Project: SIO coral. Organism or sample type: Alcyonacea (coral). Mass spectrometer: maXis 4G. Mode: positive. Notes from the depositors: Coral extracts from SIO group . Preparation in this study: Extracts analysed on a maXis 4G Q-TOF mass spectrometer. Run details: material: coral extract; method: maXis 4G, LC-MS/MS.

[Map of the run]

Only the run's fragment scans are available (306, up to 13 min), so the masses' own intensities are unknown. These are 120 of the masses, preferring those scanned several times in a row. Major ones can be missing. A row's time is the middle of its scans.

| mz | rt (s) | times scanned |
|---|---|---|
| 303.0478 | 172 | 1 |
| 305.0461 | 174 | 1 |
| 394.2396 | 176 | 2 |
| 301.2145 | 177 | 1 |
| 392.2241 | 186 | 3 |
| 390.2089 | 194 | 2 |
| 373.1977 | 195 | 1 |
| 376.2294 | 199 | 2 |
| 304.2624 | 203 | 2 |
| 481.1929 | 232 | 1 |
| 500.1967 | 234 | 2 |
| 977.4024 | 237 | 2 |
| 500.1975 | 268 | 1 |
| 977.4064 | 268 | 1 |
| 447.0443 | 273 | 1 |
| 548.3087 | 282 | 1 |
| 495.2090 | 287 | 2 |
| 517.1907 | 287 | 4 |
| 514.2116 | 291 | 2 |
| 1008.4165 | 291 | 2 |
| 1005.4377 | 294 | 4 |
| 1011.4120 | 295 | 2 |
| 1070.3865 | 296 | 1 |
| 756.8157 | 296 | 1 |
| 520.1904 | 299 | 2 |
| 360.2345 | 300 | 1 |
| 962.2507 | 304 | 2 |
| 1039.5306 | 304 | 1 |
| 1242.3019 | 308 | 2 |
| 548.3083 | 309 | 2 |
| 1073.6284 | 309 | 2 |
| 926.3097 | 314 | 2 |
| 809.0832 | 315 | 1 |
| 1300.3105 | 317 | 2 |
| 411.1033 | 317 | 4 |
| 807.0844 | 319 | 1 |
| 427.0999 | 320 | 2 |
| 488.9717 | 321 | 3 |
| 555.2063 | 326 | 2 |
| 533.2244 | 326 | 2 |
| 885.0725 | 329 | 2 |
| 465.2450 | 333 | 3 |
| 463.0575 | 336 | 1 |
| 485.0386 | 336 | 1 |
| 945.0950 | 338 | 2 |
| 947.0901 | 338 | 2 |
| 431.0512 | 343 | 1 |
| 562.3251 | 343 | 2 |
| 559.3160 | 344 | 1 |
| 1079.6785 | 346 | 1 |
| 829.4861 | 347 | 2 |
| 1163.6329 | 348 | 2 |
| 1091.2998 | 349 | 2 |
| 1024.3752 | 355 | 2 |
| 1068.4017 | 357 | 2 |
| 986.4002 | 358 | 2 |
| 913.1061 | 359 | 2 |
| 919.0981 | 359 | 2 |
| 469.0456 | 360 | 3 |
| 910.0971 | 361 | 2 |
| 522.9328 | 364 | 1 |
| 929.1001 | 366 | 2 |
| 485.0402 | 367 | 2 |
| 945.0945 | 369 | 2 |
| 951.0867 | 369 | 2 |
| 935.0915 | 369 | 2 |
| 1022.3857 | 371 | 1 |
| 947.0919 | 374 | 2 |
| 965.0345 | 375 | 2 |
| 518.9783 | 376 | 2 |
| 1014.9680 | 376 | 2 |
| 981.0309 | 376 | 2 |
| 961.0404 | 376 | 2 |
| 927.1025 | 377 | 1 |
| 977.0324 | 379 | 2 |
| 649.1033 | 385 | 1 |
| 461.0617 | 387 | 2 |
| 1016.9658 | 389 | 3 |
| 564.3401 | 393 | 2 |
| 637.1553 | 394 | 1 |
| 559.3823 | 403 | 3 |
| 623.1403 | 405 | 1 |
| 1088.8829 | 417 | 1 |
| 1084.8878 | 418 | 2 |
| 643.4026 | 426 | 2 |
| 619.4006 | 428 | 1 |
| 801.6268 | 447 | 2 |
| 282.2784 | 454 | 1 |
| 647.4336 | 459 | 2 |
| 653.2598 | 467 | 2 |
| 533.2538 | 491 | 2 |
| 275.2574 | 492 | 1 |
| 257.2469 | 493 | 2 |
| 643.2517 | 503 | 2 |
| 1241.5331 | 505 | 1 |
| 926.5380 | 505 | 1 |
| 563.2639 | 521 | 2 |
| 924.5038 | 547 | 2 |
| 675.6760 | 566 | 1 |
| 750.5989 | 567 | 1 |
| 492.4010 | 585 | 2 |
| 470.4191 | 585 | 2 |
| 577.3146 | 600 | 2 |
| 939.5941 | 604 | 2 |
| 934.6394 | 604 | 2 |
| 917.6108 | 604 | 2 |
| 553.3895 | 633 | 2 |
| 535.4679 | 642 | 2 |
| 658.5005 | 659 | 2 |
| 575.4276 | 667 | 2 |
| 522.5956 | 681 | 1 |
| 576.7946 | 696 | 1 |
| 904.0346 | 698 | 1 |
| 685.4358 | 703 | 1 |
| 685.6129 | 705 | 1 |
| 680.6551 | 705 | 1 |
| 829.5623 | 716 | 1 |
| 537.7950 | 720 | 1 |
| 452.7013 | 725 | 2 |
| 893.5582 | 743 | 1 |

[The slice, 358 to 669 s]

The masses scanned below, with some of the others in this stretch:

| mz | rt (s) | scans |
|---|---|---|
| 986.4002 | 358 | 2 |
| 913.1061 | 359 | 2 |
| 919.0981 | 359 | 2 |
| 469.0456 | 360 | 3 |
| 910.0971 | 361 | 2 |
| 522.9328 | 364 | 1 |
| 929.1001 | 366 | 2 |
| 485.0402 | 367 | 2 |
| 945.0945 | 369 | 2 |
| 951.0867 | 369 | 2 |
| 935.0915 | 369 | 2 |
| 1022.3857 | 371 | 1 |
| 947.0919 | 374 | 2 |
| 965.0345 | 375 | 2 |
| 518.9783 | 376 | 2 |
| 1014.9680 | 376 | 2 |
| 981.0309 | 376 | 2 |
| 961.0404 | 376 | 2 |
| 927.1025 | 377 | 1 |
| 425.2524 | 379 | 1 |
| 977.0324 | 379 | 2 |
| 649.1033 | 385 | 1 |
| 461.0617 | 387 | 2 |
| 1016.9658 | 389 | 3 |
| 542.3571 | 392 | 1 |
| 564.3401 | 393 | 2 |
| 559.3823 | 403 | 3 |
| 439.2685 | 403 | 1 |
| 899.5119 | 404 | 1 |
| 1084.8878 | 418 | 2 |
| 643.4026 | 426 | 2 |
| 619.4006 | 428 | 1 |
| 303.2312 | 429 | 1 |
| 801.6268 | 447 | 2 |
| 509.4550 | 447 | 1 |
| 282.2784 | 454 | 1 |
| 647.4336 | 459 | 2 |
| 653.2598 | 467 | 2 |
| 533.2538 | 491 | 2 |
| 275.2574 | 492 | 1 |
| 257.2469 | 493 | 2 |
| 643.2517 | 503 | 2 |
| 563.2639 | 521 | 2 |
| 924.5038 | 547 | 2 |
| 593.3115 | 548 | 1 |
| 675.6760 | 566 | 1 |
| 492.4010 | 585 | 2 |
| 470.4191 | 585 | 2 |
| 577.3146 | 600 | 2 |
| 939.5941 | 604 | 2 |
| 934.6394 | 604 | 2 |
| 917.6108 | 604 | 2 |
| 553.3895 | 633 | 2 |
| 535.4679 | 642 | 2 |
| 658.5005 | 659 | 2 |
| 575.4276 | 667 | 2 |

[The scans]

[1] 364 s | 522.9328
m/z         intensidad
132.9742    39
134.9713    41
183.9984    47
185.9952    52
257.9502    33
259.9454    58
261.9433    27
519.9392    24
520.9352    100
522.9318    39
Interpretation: Likely inorganic or metal-containing ion. Confidence 0.65.

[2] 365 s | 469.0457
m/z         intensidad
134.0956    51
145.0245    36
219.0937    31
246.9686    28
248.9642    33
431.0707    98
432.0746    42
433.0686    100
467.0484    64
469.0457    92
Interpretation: Neutral losses: HCl to 433.0686. Low-mass fragments fit 134.0956 C9H12N+.

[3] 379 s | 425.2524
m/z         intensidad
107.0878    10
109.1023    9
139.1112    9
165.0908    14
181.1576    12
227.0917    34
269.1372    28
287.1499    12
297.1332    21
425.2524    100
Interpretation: Tentative composition C23H37O7+. Confidence 0.57.
Annotated peaks: 425.2524: precursor | 297.1332: C15H21O6+ | 269.1372: C14H21O5+ | 227.0917: C11H15O5+ | 181.1576: C12H21O+ | 165.0908: C10H13O2+ | 139.1112: C9H15O+

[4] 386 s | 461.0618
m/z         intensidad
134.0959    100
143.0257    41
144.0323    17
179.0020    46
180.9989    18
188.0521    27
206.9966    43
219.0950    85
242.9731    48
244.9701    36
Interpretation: Likely Barbamide, COC(=CC(=O)N(C)C(Cc1ccccc1)c1nccs1)CC(C)C(Cl)(Cl)Cl (C20H23Cl3N2O2S, [M+H]+). Confidence 0.74.
Annotated peaks: 244.9701: C9H7Cl2N2S+ | 219.0950: C12H15N2S+ (piece *N(C)C(Cc1ccccc1)c1nccs1) | 206.9966: C8H9Cl2O2+ | 188.0521: C11H10NS+ (piece *C(Cc1ccccc1)c1nccs1) | 179.0020: C7H9Cl2O+ | 143.0257: C7H8ClO+ | 134.0959: C9H12N+
Structure candidates for C20H23Cl3N2O2S [M+H]+, most likely first: Barbamide, COC(=CC(=O)N(C)C(Cc1ccccc1)c1nccs1)CC(C)C(Cl)(Cl)Cl, p=0.74 | not listed, p=0.26

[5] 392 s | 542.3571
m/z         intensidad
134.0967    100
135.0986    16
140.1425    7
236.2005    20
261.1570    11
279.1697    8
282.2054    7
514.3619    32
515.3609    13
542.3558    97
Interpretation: Neutral losses: CO to 514.3619. Low-mass fragments fit 140.1425 C9H18N+, 134.0967 C9H12N+.

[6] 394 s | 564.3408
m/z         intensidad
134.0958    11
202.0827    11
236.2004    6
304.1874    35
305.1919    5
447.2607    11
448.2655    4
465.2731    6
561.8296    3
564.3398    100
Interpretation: Low-mass fragments fit 134.0958 C9H12N+.

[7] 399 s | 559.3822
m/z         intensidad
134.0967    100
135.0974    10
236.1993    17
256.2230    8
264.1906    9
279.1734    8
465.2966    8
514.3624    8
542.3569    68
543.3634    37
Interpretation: Neutral losses: NH3 to 542.3569. Low-mass fragments fit 134.0967 C9H12N+.

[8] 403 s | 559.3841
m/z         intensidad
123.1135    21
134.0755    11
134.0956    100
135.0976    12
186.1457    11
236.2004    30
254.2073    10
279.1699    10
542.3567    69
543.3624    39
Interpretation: Neutral losses: NH3 to 542.3567. Low-mass fragments fit 134.0956 C9H12N+.

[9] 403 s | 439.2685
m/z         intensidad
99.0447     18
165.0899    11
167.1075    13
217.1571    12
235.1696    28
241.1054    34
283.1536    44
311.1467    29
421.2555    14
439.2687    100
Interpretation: Tentative composition C24H39O7+. Confidence 0.57.
Annotated peaks: 439.2687: precursor | 421.2555: C24H37O6+ | 311.1467: C16H23O6+ | 283.1536: C15H23O5+ | 241.1054: C12H17O5+ | 235.1696: C15H23O2+ | 217.1571: C15H21O+ | 165.0899: C10H13O2+ | 99.0447: C5H7O2+

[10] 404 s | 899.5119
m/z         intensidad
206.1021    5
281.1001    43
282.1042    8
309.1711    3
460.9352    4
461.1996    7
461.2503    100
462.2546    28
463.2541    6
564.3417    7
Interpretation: Tentative composition C48H76NaO14+. Confidence 0.65.

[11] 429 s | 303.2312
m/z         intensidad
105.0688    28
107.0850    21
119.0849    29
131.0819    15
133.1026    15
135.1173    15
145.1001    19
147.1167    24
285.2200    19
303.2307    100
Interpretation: The ion is C20H31O2+. Confidence 1.00.
Annotated peaks: 303.2307: precursor | 285.2200: C20H29O+ | 147.1167: C11H15+ | 145.1001: C11H13+ | 135.1173: C10H15+ | 119.0849: C9H11+ | 107.0850: C8H11+ | 105.0688: C8H9+

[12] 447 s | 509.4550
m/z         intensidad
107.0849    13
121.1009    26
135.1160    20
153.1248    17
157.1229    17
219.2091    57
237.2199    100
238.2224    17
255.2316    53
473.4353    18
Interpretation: The ion is C32H61O4+. Confidence 1.00.
Annotated peaks: 473.4353: C32H57O2+ | 255.2316: C16H31O2+ | 237.2199: C16H29O+ | 219.2091: C16H27+ | 135.1160: C10H15+ | 121.1009: C9H13+ | 107.0849: C8H11+

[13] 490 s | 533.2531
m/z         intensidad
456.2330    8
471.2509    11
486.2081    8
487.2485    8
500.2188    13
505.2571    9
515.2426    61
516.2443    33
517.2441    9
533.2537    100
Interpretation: Tentative composition C33H33N4O3+. This scan alone may not settle the call. Confidence 0.80.
Annotated peaks: 533.2537: precursor | 515.2426: C33H31N4O2+ | 505.2571: C32H33N4O2+ | 500.2188: C32H28N4O2+• | 487.2485: C32H31N4O+ | 471.2509: C32H31N4+

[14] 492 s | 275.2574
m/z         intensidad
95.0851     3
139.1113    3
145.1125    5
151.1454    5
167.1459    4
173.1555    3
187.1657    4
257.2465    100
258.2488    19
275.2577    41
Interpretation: The ion is C16H35O3+. This ion alone may not settle the call. Confidence 0.93.
Annotated peaks: 275.2577: precursor | 257.2465: C16H33O2+

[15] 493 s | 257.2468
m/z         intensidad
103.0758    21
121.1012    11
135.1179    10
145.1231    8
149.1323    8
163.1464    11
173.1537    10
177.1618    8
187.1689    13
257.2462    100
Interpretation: Likely formula C16H32O2 ([M+H]+, ion C16H33O2+).

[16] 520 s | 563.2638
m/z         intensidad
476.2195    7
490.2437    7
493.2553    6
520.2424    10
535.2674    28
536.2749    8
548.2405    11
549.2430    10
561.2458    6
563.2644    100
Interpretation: Neutral losses: CO to 535.2674.

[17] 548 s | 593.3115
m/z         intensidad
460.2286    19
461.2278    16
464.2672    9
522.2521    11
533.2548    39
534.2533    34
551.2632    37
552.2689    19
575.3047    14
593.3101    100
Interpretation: Neutral losses: C3H6 to 551.2632, C5H7NO3 to 464.2672.

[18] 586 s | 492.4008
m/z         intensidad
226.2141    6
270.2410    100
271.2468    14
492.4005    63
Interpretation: [M+Na]+ of C28H55NO4; a weak lead is 2-[dodecanoyl(2-hydroxyethyl)amino]ethyl dodecanoate, CCCCCCCCCCCC(=O)OCCN(CCO)C(=O)CCCCCCCCCCC or something close to it. Confidence 0.54.
Annotated peaks: 492.4005: precursor | 270.2410: C16H32NO2+

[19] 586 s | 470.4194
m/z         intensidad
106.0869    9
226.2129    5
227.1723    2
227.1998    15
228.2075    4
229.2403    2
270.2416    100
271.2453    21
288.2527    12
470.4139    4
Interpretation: Appears at about the same time as scan 18, and the two masses fit one molecule, C28H55NO4, as [M+Na]+ there and [M+H]+ here. [M+H]+ of C28H55NO4; a weak lead is 2-[dodecanoyl(2-hydroxyethyl)amino]ethyl dodecanoate, CCCCCCCCCCCC(=O)OCCN(CCO)C(=O)CCCCCCCCCCC or something close to it. Confidence 0.67. Class: Fatty Acyls.
Annotated peaks: 470.4139: precursor | 288.2527: C16H34NO3+ | 270.2416: C16H32NO2+ | 227.1998: C14H27O2+

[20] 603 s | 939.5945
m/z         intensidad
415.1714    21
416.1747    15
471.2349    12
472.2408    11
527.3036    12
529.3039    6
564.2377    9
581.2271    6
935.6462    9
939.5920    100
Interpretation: [M+Na]+ of C56H84O10; a weak lead is CC(C)(C)c1cc(CCC(=O)OCC(CO)(COC(=O)CCc2cc(C(C)(C)C)c(O)c(C(C)(C)C)c2)COC(=O)CCc2cc(C(C)(C)C)c(O)c(C(C)(C)C)c2)cc(C(C)(C)C)c1O or something close to it. This scan alone may not settle the call. Confidence 0.51.
Annotated peaks: 939.5920: precursor | 529.3039: C36H42NaO2+ | 415.1714: C21H28NaO7+
Structure candidates for C56H84O10 [M+Na]+, most likely first: CC(C)(C)c1cc(CCC(=O)OCC(CO)(COC(=O)CCc2cc(C(C)(C)C)c(O)c(C(C)(C)C)c2)COC(=O)CCc2cc(C(C)(C)C)c(O)c(C(C)(C)C)c2)cc(C(C)(C)C)c1O, p=0.31 | COCC(COC(=O)CCc1cc(C(C)C)c(O)c(C(C)(C)C)c1)(COC(=O)CCc1cc(C(C)(C)C)c(O)c(C(C)(C)C)c1)COC(=O)CCc1cc(C(C)(C)C)c(O)c(C(C)(C)C)c1, p=0.05 | not listed, p=0.64

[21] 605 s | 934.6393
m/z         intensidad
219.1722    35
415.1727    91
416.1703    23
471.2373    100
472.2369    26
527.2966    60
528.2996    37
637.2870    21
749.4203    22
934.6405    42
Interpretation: Appears at about the same time as scan 20, and together they fit one molecule, C56H84O10, as [M+Na]+ there and [M+NH4]+ here. That would make the ion C56H88NO10+.
Annotated peaks: 934.6405: precursor | 749.4203: C44H61O10+ | 527.2966: C31H43O7+ | 472.2369: C34H32O2+• | 471.2373: C27H35O7+ | 416.1703: C22H26NO7+ | 415.1727: C23H27O7+

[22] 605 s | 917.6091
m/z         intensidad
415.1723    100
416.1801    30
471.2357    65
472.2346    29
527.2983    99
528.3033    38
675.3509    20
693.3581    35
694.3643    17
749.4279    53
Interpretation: Comes out with scan 20, and the two masses fit one molecule, C56H84O10, as [M+Na]+ there and [M+H]+ here. Tentatively CC(C)(C)c1cc(CCC(=O)OCC(CO)(COC(=O)CCc2cc(C(C)(C)C)c(O)c(C(C)(C)C)c2)COC(=O)CCc2cc(C(C)(C)C)c(O)c(C(C)(C)C)c2)cc(C(C)(C)C)c1O (C56H84O10, [M+H]+). Confidence 0.64.
Annotated peaks: 693.3581: C40H53O10+ | 675.3509: C40H51O9+ | 527.2983: C31H43O7+ | 471.2357: C27H35O7+ | 416.1801: C23H28O7+• | 415.1723: C23H27O7+
Structure candidates for C56H84O10 [M+H]+, most likely first: CC(C)(C)c1cc(CCC(=O)OCC(CO)(COC(=O)CCc2cc(C(C)(C)C)c(O)c(C(C)(C)C)c2)COC(=O)CCc2cc(C(C)(C)C)c(O)c(C(C)(C)C)c2)cc(C(C)(C)C)c1O, p=0.64 | not listed, p=0.36

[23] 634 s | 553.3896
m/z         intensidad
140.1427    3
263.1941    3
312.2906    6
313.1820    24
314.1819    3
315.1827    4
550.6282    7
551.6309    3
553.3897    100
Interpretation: Tentative composition C30H58NaO5S+.

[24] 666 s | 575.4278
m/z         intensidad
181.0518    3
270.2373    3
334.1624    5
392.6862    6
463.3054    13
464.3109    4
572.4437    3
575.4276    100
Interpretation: Tentative composition C33H60NaO6+. This scan alone may not settle the call.

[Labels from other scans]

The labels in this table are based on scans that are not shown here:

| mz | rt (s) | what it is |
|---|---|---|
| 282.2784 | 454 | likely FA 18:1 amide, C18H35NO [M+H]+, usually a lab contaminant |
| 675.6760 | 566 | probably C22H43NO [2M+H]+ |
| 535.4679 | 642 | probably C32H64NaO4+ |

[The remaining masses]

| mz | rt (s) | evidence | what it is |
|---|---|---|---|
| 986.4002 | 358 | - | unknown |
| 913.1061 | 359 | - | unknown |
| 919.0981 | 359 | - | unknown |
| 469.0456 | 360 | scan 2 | unknown |
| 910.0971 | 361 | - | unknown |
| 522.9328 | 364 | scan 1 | probably an inorganic or metal-containing ion |
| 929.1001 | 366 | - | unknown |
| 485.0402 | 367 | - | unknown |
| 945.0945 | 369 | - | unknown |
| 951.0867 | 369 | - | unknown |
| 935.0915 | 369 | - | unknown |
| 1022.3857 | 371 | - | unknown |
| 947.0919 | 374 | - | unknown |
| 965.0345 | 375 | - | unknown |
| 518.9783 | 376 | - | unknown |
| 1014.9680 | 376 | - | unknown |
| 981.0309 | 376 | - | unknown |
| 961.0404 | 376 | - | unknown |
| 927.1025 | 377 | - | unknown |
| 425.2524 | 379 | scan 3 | tentatively C23H37O7+ |
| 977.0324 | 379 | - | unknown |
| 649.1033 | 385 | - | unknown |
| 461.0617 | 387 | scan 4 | likely Barbamide, C20H23Cl3N2O2S [M+H]+ |
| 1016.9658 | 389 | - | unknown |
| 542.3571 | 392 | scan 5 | unknown |
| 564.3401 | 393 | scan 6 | unknown |
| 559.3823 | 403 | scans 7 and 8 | unknown |
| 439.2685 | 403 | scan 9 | tentatively C24H39O7+ |
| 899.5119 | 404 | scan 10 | tentatively C48H76NaO14+ |
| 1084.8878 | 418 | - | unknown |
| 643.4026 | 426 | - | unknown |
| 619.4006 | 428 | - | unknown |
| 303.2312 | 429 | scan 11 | C20H31O2+ |
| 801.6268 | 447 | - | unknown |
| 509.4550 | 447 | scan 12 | C32H61O4+ |
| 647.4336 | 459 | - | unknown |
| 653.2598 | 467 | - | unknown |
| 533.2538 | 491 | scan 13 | tentatively C33H33N4O3+ |
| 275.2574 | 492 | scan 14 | probably C16H35O3+ |
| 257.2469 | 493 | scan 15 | probably C16H32O2 [M+H]+ |
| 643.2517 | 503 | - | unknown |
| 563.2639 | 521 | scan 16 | unknown |
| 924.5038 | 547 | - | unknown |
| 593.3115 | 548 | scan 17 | unknown |
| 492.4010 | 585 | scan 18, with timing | probably [M+Na]+ of the molecule that gives 470.4191 (C28H55NO4), usually a lab contaminant |
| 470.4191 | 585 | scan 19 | tentatively 2-[dodecanoyl(2-hydroxyethyl)amino]ethyl dodecanoate or an isomer, C28H55NO4 [M+H]+, usually a lab contaminant |
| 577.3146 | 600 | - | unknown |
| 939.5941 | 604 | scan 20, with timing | probably [M+Na]+ of the molecule that gives 917.6108 (C56H84O10), usually a lab contaminant |
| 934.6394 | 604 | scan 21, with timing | probably [M+NH4]+ of the molecule that gives 917.6108 (C56H84O10), usually a lab contaminant |
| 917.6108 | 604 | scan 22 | tentatively CC(C)(C)c1cc(CCC(=O)OCC(CO)(COC(=O)CCc2cc(C(C)(C)C)c(O)c(C(C)(C)C)c2)COC(=O)CCc2cc(C(C)(C)C)c(O)c(C(C)(C)C)c2)cc(C(C)(C)C)c1O, C56H84O10 [M+H]+, usually a lab contaminant |
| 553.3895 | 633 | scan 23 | tentatively C30H58NaO5S+ |
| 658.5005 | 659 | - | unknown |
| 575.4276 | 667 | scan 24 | tentatively C33H60NaO6+ |

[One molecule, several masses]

- At 585 s, 2 masses probably come from one molecule, tentatively 2-[dodecanoyl(2-hydroxyethyl)amino]ethyl dodecanoate or an isomer (C28H55NO4), usually a lab contaminant: 470.4191 [M+H]+ and 492.4010 [M+Na]+.
- At 604 s, 3 masses probably come from one molecule, tentatively CC(C)(C)c1cc(CCC(=O)OCC(CO)(COC(=O)CCc2cc(C(C)(C)C)c(O)c(C(C)(C)C)c2)COC(=O)CCc2cc(C(C)(C)C)c(O)c(C(C)(C)C)c2)cc(C(C)(C)C)c1O (C56H84O10), usually a lab contaminant: 917.6108 [M+H]+, 939.5941 [M+Na]+ and 934.6394 [M+NH4]+.